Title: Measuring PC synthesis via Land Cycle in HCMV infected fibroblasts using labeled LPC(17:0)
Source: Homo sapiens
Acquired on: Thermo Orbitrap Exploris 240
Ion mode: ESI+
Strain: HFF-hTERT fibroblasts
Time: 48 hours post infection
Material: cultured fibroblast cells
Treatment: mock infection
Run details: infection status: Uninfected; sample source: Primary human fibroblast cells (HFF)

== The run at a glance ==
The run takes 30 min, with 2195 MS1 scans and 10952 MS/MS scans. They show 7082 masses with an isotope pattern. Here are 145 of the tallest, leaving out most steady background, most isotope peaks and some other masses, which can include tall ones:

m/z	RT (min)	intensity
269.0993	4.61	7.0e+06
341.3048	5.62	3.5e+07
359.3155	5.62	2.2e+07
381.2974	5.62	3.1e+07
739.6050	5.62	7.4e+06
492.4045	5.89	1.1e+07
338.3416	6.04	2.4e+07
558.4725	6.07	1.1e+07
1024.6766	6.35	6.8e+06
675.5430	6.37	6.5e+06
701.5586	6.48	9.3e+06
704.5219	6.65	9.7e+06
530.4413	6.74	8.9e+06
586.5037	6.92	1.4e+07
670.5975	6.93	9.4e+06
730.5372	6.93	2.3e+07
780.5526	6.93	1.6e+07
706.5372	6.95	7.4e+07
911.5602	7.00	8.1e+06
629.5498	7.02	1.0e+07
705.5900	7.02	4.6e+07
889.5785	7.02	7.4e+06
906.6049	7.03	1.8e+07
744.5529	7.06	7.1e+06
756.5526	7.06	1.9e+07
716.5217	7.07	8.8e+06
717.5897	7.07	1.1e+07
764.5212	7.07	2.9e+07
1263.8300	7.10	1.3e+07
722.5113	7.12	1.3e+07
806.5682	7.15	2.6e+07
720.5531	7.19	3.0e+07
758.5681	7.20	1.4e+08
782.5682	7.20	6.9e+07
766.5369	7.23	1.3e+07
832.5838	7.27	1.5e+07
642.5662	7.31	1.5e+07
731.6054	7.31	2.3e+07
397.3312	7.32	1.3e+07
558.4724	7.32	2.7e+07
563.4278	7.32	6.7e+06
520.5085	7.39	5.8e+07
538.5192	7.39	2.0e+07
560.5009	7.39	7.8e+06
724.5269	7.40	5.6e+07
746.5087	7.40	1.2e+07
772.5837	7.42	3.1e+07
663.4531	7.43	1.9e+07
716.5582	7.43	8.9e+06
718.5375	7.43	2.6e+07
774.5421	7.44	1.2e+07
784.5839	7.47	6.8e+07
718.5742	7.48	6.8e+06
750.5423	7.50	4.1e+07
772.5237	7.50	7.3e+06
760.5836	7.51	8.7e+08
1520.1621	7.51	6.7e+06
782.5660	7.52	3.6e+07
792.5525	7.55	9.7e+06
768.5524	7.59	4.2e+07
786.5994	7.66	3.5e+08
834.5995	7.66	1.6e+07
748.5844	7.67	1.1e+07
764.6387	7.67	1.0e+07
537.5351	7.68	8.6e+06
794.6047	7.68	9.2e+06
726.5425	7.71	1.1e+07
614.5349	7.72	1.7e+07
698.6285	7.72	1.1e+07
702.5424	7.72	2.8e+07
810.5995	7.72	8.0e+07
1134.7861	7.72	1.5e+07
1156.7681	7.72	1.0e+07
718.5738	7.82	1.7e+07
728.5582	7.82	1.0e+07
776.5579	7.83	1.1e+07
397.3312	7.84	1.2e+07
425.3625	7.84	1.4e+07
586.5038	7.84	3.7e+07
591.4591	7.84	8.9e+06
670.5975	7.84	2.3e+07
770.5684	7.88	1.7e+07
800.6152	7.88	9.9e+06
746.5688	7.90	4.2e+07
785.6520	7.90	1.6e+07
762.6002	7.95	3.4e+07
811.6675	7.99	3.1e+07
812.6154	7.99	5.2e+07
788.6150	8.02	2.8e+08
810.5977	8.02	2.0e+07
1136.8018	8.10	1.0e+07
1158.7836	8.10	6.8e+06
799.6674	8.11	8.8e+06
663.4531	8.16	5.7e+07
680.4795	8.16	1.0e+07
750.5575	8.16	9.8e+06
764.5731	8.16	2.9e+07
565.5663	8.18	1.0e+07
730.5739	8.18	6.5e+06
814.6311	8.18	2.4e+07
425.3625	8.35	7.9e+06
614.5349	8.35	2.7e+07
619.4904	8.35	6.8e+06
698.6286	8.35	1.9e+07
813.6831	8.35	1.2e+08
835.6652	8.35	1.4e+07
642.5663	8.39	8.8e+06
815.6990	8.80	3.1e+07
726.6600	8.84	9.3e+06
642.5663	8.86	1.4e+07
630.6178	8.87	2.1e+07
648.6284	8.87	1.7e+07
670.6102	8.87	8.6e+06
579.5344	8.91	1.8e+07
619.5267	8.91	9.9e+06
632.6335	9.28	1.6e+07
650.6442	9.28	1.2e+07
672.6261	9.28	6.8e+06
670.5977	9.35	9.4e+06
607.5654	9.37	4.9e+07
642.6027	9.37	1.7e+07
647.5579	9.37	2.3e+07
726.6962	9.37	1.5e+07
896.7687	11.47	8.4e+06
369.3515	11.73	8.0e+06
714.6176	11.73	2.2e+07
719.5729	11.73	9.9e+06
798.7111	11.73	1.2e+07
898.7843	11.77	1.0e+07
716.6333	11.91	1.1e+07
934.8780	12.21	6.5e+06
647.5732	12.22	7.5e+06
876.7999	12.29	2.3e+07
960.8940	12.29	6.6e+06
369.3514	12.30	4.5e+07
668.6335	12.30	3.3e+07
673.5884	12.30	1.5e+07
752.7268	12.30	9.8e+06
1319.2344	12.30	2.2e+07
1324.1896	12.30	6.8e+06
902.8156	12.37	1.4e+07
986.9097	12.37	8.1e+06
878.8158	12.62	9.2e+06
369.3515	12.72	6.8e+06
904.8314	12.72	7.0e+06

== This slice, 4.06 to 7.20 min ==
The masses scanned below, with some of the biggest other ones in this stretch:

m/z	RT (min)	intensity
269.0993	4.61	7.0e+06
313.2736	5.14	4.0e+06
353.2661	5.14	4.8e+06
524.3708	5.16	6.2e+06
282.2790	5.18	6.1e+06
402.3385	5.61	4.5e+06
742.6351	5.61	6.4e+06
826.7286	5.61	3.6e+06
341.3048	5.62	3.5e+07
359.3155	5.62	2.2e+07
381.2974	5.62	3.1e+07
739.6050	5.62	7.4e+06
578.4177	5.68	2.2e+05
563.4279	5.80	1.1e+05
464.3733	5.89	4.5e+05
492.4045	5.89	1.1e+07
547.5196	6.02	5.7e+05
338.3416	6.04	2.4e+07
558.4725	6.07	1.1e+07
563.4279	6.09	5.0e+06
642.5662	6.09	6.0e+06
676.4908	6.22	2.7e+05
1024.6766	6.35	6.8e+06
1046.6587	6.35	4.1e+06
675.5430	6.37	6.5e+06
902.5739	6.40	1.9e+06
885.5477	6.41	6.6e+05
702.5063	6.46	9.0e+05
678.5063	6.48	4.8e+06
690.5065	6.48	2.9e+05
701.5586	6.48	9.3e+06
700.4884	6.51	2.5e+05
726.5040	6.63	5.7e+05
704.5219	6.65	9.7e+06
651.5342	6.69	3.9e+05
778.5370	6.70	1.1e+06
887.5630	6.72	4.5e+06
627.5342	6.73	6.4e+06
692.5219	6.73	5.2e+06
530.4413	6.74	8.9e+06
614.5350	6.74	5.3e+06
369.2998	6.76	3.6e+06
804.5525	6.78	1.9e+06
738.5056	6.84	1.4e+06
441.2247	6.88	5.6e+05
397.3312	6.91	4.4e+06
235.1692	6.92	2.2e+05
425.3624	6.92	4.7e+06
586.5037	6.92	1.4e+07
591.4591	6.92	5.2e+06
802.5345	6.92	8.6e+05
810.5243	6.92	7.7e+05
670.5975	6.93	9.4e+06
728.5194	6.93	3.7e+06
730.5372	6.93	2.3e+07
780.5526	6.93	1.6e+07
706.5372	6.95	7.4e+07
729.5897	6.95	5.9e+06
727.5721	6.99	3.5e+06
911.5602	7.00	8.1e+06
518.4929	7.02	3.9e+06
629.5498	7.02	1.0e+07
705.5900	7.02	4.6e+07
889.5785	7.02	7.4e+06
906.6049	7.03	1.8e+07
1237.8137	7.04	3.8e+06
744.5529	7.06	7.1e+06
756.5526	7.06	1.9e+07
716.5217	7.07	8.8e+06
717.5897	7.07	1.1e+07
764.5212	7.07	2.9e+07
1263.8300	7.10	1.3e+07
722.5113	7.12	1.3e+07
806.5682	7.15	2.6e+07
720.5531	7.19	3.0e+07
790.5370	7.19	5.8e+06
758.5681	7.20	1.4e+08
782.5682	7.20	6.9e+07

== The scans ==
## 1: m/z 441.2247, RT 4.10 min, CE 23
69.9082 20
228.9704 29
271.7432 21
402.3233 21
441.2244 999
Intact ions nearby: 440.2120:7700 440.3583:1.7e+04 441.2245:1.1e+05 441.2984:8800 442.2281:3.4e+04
Ion formula probably C24H34NaO6+. This ion alone may not settle the call.

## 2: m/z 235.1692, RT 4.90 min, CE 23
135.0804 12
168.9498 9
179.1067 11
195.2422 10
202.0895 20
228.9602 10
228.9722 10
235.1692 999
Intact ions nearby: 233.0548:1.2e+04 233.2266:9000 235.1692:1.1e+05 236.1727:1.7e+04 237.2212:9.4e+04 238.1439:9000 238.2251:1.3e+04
Ion formula C15H23O2+; adduct and structure open. This scan alone may not settle the call.

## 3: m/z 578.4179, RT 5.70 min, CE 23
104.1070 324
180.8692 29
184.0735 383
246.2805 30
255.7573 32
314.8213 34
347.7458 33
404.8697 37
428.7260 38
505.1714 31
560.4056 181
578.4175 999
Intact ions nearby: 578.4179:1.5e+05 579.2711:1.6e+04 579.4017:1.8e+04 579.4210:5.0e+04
Level 3: LPC 22:1 | C30H60NO7P | [M+H]+.
Annotated peaks:
578.4175 = C30H61NO7P+ (precursor)
560.4056 = C30H59NO6P+ loss of H2O
184.0735 = C5H15NO4P+
104.1070 = C5H14NO+

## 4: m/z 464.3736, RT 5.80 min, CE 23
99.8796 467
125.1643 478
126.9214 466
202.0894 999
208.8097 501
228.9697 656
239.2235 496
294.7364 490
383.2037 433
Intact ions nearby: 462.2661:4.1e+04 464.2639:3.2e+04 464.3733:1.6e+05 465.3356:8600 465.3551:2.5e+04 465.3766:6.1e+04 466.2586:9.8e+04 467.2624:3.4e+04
Ion formula probably C28H50NO4+. This scan alone may not settle the call. Much of the strong signal is not assigned to this ion.

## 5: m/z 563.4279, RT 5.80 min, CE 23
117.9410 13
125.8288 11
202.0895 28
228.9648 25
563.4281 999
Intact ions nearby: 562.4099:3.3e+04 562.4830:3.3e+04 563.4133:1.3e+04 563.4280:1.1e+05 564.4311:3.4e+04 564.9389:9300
Ion formula probably C32H60NaO6+. This scan alone may not settle the call.

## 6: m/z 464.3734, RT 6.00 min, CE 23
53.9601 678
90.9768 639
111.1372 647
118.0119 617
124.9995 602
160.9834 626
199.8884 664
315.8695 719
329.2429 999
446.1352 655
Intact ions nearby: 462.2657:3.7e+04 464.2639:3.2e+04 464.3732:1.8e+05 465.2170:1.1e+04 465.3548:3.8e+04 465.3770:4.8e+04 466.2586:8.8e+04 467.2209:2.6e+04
Ion formula probably C28H50NO4+. This scan alone may not settle the call. Much of the strong signal is not assigned to this ion.

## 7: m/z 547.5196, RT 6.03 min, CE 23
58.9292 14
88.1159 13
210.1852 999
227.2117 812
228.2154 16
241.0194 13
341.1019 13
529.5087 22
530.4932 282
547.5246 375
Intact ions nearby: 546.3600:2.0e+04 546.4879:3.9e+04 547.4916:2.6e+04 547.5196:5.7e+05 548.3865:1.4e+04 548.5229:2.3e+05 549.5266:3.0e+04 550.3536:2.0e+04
The ion is best explained as C35H67N2O2+.
Annotated peaks:
547.5246 = C35H67N2O2+ (precursor)
530.4932 = C35H64NO2+ loss of NH3
227.2117 = C13H27N2O+
210.1852 = C13H24NO+

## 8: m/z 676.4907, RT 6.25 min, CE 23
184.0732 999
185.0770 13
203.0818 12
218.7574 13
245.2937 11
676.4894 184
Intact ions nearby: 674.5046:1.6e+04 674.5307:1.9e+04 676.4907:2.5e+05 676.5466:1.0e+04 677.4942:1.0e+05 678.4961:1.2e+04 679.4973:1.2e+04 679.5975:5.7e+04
Level 3: PC 28:1 | C36H70NO8P | [M+H]+.
Annotated peaks:
676.4894 = C36H71NO8P+ (precursor)
184.0732 = C5H15NO4P+

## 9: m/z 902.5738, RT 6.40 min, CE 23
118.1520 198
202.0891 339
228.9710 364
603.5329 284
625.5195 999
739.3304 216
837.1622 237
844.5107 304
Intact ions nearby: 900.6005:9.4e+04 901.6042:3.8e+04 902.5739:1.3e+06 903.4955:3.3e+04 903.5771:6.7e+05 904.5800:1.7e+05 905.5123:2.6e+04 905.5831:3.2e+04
PI 38:5, C47H81O13P, [M+NH4]+; phosphatidylinositol by its class-specific fragments.
Annotated peaks:
844.5107 = C44H77O13P+•
625.5195 = C41H69O4+
603.5329 = C39H71O4+

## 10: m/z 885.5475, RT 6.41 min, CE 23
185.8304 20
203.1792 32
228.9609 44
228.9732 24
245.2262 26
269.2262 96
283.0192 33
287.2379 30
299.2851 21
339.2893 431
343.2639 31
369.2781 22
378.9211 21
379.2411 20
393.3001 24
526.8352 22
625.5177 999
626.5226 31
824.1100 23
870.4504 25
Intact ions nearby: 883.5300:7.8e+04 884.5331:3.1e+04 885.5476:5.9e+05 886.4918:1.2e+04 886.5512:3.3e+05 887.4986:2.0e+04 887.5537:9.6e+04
Elutes with scan 9, and the two masses fit one molecule, C47H81O13P, as [M+NH4]+ there and [M+H]+ here. The ion is then C47H82O13P+.
Annotated peaks:
339.2893 = C21H39O3+
269.2262 = C20H29+

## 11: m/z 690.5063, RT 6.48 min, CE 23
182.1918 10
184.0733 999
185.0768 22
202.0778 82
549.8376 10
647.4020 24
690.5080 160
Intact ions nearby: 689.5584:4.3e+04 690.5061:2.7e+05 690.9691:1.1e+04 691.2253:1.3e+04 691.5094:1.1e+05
Fragments are those of a phosphatidylcholine. Mass fits PC 29:1, C37H72NO8P, as [M+H]+.
Annotated peaks:
690.5080 = C37H73NO8P+ (precursor)
184.0733 = C5H15NO4P+

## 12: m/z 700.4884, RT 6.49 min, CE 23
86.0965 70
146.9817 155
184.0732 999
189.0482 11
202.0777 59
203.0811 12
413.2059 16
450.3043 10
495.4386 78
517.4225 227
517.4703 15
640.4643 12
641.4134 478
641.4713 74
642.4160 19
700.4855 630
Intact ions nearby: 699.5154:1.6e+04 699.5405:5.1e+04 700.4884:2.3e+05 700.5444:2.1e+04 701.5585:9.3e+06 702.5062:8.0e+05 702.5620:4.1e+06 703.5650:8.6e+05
Ion formula C36H72NNaO8P+; adduct and structure open. Estimated probability 0.99. Likely class: Glycerophospholipids.
Annotated peaks:
700.4855 = C36H72NNaO8P+ (precursor)
641.4134 = C33H63NaO8P+ loss of C3H9N
517.4225 = C31H58NaO4+
495.4386 = C29H60NaO4+
146.9817 = C2H5NaO4P+
86.0965 = C5H12N+

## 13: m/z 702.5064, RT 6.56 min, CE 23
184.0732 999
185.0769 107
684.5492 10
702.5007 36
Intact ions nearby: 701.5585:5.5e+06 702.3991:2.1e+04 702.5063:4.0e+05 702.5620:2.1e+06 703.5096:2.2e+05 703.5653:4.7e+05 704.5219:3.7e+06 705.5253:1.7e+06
Lipid PC 30:2 (C38H72NO8P, [M+H]+); chains and positions are not fixed. Estimated probability 0.95.
Annotated peaks:
702.5007 = C38H73NO8P+ (precursor)
184.0732 = C5H15NO4P+

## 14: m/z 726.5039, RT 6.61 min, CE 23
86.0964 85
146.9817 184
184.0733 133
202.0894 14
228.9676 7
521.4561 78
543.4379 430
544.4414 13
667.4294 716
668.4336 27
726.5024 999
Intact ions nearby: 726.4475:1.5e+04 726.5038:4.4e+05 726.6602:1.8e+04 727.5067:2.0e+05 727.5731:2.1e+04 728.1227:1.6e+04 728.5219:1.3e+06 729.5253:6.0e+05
Ion formula C38H74NNaO8P+; adduct and structure open. Estimated probability 0.98.
Annotated peaks:
726.5024 = C38H74NNaO8P+ (precursor)
667.4294 = C35H65NaO8P+ loss of C3H9N
543.4379 = C33H60NaO4+
521.4561 = C33H61O4+
146.9817 = C2H5NaO4P+
86.0964 = C5H12N+

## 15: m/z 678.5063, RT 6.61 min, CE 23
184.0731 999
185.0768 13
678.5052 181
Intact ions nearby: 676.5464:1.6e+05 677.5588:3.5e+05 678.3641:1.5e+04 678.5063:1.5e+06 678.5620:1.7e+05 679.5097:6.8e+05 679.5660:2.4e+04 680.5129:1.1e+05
Lipid PC 28:0 (C36H72NO8P, [M+H]+); chains and positions are not fixed. Estimated probability 0.95.
Annotated peaks:
678.5052 = C36H73NO8P+ (precursor)
184.0731 = C5H15NO4P+

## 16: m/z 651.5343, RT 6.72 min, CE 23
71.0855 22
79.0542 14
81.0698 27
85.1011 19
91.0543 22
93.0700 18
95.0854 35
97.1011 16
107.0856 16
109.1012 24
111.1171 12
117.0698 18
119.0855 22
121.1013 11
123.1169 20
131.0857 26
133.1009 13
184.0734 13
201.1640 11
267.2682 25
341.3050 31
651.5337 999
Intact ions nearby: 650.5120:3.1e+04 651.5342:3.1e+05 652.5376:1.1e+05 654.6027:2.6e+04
Formula: undetermined. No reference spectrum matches.

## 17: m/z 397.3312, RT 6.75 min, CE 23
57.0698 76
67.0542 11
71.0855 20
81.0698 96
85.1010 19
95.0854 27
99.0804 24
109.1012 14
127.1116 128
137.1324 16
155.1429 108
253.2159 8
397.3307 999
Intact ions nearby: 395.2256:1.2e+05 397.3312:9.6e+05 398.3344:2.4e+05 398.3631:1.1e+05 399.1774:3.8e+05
Ion formula C24H45O4+; adduct and structure open. Possibly formed in the source. Estimated probability 0.99.
Annotated peaks:
397.3307 = C24H45O4+ (precursor)
253.2159 = C16H29O2+
155.1429 = C10H19O+
137.1324 = C10H17+
127.1116 = C8H15O+
109.1012 = C8H13+
99.0804 = C6H11O+
95.0854 = C7H11+
85.1010 = C6H13+
81.0698 = C6H9+
71.0855 = C5H11+
67.0542 = C5H7+
57.0698 = C4H9+

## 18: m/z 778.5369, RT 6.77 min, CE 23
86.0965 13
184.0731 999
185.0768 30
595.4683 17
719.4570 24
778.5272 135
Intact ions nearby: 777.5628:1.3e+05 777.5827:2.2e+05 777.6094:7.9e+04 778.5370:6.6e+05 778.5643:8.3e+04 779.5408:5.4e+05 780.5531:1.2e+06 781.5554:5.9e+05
PC 36:6, C44H76NO8P, [M+H]+; phosphatidylcholine by its class-specific fragments. Sum composition; the individual chains are not resolved.
Annotated peaks:
184.0731 = C5H15NO4P+

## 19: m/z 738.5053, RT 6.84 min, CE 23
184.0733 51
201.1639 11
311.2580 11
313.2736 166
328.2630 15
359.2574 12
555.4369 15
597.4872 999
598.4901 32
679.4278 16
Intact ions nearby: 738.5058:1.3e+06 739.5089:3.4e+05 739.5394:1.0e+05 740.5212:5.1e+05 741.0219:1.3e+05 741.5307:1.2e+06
Ion formula C41H73NO8P+; adduct and structure open. Estimated probability 0.99. Likely class: Glycerophospholipids.
Annotated peaks:
597.4872 = C39H65O4+
313.2736 = C19H37O3+
184.0733 = C5H15NO4P+

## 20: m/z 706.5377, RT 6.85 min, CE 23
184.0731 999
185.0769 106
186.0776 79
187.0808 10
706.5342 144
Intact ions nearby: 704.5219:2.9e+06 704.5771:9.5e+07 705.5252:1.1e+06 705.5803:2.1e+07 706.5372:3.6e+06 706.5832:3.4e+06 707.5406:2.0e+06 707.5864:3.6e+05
Ion C38H77NO8P+, likely [M+H]+ of C38H76NO8P; structure open. Estimated probability 0.97. Likely class: Glycerophospholipids.
Annotated peaks:
706.5342 = C38H77NO8P+ (precursor)
184.0731 = C5H15NO4P+

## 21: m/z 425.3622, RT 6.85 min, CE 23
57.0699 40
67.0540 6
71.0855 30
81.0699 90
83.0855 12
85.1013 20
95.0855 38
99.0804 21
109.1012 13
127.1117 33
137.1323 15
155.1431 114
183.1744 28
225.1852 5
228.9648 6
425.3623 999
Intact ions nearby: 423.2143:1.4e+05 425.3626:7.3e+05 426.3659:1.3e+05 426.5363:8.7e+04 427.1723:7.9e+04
Ion formula C26H49O4+; adduct and structure open. Possibly formed in the source. Estimated probability 1.00.
Annotated peaks:
425.3623 = C26H49O4+ (precursor)
225.1852 = C14H25O2+
183.1744 = C12H23O+
155.1431 = C10H19O+
137.1323 = C10H17+
127.1117 = C8H15O+
109.1012 = C8H13+
99.0804 = C6H11O+
95.0855 = C7H11+
85.1013 = C6H13+
83.0855 = C6H11+
81.0699 = C6H9+
71.0855 = C5H11+
67.0540 = C5H7+
57.0699 = C4H9+

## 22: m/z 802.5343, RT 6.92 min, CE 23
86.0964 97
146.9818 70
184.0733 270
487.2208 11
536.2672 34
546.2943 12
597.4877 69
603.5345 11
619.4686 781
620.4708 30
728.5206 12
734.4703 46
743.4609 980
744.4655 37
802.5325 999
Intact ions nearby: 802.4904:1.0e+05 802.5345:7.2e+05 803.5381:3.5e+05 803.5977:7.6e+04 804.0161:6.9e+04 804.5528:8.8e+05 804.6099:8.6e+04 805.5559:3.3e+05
Likely the lipid PC 36:5 (C44H78NO8P, [M+Na]+). Estimated probability 0.85.
Annotated peaks:
802.5325 = C44H78NNaO8P+ (precursor)
743.4609 = C41H69NaO8P+ loss of C3H9N
597.4877 = C39H65O4+
146.9818 = C2H5NaO4P+
86.0964 = C5H12N+

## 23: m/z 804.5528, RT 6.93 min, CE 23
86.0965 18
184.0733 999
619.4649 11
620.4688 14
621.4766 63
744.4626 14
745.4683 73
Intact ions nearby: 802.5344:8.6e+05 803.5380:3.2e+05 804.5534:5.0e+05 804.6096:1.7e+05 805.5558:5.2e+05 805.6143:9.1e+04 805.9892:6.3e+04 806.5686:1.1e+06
Lipid: PC 38:7 (C46H78NO8P, [M+H]+).
Annotated peaks:
184.0733 = C5H15NO4P+

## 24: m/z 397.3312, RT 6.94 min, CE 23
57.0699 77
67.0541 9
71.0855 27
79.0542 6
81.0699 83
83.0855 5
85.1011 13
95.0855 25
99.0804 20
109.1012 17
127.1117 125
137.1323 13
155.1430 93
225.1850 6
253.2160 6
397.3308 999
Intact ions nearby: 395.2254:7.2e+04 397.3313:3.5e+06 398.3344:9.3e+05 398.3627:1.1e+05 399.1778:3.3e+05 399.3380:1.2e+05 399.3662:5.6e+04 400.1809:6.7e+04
Ion formula C24H45O4+; adduct and structure open. Estimated probability 0.99. Likely class: Fatty Acyls. Possibly formed in the source.
Annotated peaks:
397.3308 = C24H45O4+ (precursor)
253.2160 = C16H29O2+
225.1850 = C14H25O2+
155.1430 = C10H19O+
137.1323 = C10H17+
127.1117 = C8H15O+
109.1012 = C8H13+
99.0804 = C6H11O+
95.0855 = C7H11+
85.1011 = C6H13+
83.0855 = C6H11+
81.0699 = C6H9+
79.0542 = C6H7+
71.0855 = C5H11+
67.0541 = C5H7+
57.0699 = C4H9+

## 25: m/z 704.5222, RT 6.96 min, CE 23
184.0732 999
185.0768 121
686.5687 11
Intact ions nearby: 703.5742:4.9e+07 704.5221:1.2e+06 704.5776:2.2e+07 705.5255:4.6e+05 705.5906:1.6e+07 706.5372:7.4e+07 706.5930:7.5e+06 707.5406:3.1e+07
Ion C38H75NO8P+, likely [M+H]+ of C38H74NO8P; structure open. Estimated probability 0.99. Likely class: Glycerophospholipids.
Annotated peaks:
184.0732 = C5H15NO4P+

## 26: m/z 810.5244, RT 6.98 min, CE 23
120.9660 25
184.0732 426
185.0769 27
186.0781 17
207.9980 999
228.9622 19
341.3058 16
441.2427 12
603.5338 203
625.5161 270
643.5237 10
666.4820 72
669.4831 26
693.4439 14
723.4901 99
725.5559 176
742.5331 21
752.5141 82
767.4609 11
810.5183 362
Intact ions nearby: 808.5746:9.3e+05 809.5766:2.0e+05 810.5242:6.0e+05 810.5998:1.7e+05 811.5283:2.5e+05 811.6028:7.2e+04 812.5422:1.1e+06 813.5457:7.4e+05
Lipid PS 36:2 (C42H78NO10P, [M+Na]+); chains and positions are not fixed. This ion alone may not settle the call. Estimated probability 0.91.
Annotated peaks:
810.5183 = C42H78NNaO10P+ (precursor)
666.4820 = C36H70NNaO6P+
207.9980 = C3H8NNaO6P+

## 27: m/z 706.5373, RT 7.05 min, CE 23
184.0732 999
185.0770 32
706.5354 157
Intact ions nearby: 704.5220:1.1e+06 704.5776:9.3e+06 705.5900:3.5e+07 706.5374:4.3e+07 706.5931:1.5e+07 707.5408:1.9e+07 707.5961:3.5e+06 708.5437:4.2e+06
Lipid PC 30:0 (C38H76NO8P, [M+H]+); chains and positions are not fixed. Estimated probability 0.94.
Annotated peaks:
706.5354 = C38H77NO8P+ (precursor)
184.0732 = C5H15NO4P+

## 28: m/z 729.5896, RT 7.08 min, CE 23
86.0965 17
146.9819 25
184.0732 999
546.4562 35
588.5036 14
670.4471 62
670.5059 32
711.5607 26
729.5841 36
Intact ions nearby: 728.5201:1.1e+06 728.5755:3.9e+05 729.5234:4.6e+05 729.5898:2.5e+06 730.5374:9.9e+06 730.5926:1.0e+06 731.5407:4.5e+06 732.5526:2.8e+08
Lipid SM 36:2;O2 (C41H81N2O6P, [M+H]+); chains and positions are not fixed. Estimated probability 0.97.
Annotated peaks:
729.5841 = C41H82N2O6P+ (precursor)
184.0732 = C5H15NO4P+

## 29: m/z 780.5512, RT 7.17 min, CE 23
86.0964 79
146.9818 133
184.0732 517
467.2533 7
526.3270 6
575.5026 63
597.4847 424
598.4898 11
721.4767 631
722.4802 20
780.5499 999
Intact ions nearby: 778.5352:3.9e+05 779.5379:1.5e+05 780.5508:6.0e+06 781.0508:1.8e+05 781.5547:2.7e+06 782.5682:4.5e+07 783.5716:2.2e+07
This mass peaks at the same time as that of scan 22, and the two masses fit one molecule, C44H78NO8P, as [M+Na]+ there and [M+H]+ here. Without that clue: Ion C42H80NNaO8P+, likely [M+Na]+ of C42H80NO8P; structure open. Estimated probability 0.95. Likely class: Glycerophospholipids.
Annotated peaks:
780.5499 = C42H80NNaO8P+ (precursor)
721.4767 = C39H71NaO8P+ loss of C3H9N
146.9818 = C2H5NaO4P+
86.0964 = C5H12N+

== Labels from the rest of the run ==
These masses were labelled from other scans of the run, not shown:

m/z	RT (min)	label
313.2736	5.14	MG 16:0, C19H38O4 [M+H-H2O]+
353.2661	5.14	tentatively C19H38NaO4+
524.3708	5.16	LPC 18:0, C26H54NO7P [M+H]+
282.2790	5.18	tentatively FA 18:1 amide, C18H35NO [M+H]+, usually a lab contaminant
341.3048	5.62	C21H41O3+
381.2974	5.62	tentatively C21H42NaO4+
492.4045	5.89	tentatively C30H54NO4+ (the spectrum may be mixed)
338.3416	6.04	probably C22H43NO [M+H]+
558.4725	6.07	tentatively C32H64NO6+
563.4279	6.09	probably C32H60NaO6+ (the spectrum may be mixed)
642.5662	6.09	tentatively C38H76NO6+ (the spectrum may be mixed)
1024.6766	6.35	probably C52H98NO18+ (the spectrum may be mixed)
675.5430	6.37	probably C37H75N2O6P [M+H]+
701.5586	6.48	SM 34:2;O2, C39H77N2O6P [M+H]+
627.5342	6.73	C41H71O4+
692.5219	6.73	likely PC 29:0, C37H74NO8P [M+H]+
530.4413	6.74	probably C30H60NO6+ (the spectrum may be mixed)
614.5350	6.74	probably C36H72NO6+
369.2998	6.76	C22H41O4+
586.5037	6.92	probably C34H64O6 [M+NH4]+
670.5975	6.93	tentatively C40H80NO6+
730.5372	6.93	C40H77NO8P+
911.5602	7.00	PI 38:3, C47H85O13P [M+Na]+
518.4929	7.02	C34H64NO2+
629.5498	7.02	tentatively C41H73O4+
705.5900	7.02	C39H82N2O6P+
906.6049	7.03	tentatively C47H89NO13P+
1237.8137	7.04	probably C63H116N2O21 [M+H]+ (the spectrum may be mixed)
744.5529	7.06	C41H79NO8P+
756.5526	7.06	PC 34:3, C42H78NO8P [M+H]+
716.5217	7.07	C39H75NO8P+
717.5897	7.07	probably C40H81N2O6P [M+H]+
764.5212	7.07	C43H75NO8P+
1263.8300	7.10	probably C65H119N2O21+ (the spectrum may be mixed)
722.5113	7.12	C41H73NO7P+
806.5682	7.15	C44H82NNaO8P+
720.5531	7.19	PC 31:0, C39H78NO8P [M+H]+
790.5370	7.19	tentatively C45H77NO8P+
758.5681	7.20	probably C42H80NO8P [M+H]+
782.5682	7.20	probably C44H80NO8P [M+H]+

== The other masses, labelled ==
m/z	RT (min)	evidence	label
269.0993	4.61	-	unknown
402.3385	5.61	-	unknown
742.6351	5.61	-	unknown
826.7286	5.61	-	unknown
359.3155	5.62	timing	probably [M+H]+ of the molecule that gives 381.2974 (tentatively C21H42O4)
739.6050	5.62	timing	probably [2M+Na]+ of the molecule that gives 381.2974 (tentatively C21H42O4)
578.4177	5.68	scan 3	LPC 22:1, C30H60NO7P [M+H]+
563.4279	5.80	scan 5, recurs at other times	tentatively C32H60NaO6+ (perhaps background, or a peak's tail)
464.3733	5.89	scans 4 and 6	tentatively C28H50NO4+ (the spectrum may be mixed)
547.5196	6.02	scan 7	C35H67N2O2+
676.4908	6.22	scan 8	PC 28:1, C36H70NO8P [M+H]+
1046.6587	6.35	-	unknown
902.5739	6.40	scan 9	PI 38:5, C47H81O13P [M+NH4]+
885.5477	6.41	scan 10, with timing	probably [M+H]+ of the molecule that gives 902.5739 (PI 38:5)
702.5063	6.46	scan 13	PC 30:2, C38H72NO8P [M+H]+
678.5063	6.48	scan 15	PC 28:0, C36H72NO8P [M+H]+
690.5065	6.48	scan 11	PC 29:1, C37H72NO8P [M+H]+
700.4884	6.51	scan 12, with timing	probably [M+Na]+ of the molecule that gives 678.5063 (PC 28:0)
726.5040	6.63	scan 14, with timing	probably [M+Na]+ of the molecule that gives 704.5219 (C38H74NO8P)
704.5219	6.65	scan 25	probably C38H74NO8P [M+H]+
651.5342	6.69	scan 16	unknown
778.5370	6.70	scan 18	PC 36:6, C44H76NO8P [M+H]+
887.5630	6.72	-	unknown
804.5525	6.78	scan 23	PC 38:7, C46H78NO8P [M+H]+
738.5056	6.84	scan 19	C41H73NO8P+
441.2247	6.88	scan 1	tentatively C24H34NaO6+
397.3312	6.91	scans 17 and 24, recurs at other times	C24H45O4+ (perhaps background, or a peak's tail)
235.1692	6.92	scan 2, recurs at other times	probably C15H23O2+ (perhaps background, or a peak's tail)
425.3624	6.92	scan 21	C26H49O4+
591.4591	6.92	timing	probably [M+Na]+ of the molecule that gives 586.5037 (C34H64O6)
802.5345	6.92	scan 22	likely PC 36:5, C44H78NO8P [M+Na]+
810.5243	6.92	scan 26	likely PS 36:2, C42H78NO10P [M+Na]+
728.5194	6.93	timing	probably [M+Na]+ of the molecule that gives 706.5372 (PC 30:0)
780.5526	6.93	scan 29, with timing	probably C42H80NO8P [M+Na]+, though it may just be [M+H]+ of the molecule that gives 802.5345 (likely PC 36:5)
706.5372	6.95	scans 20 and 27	PC 30:0, C38H76NO8P [M+H]+
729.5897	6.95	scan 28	SM 36:2;O2, C41H81N2O6P [M+H]+
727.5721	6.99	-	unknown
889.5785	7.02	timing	probably [M+H]+ of the molecule that gives 911.5602 (PI 38:3)

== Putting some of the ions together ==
- At 5.62 min, 3 masses probably come from one molecule, C21H42O4: 381.2974 [M+Na]+, 359.3155 [M+H]+ and 739.6050 [2M+Na]+.
- At 6.40 min, 2 masses probably come from one molecule, PI 38:5 (C47H81O13P): 902.5739 [M+NH4]+ and 885.5477 [M+H]+.
- At 6.48 min, 2 masses probably come from one molecule, PC 28:0 (C36H72NO8P): 678.5063 [M+H]+ and 700.4884 [M+Na]+.
- At 6.65 min, 2 masses probably come from one molecule, C38H74NO8P: 704.5219 [M+H]+ and 726.5040 [M+Na]+.
- At 6.92 min, 2 masses probably come from one molecule, C34H64O6: 586.5037 [M+NH4]+ and 591.4591 [M+Na]+.
- At 6.95 min, 2 masses probably come from one molecule, PC 30:0 (C38H76NO8P): 706.5372 [M+H]+ and 728.5194 [M+Na]+.
- At 7.00 min, 2 masses probably come from one molecule, PI 38:3 (C47H85O13P): 911.5602 [M+Na]+ and 889.5785 [M+H]+.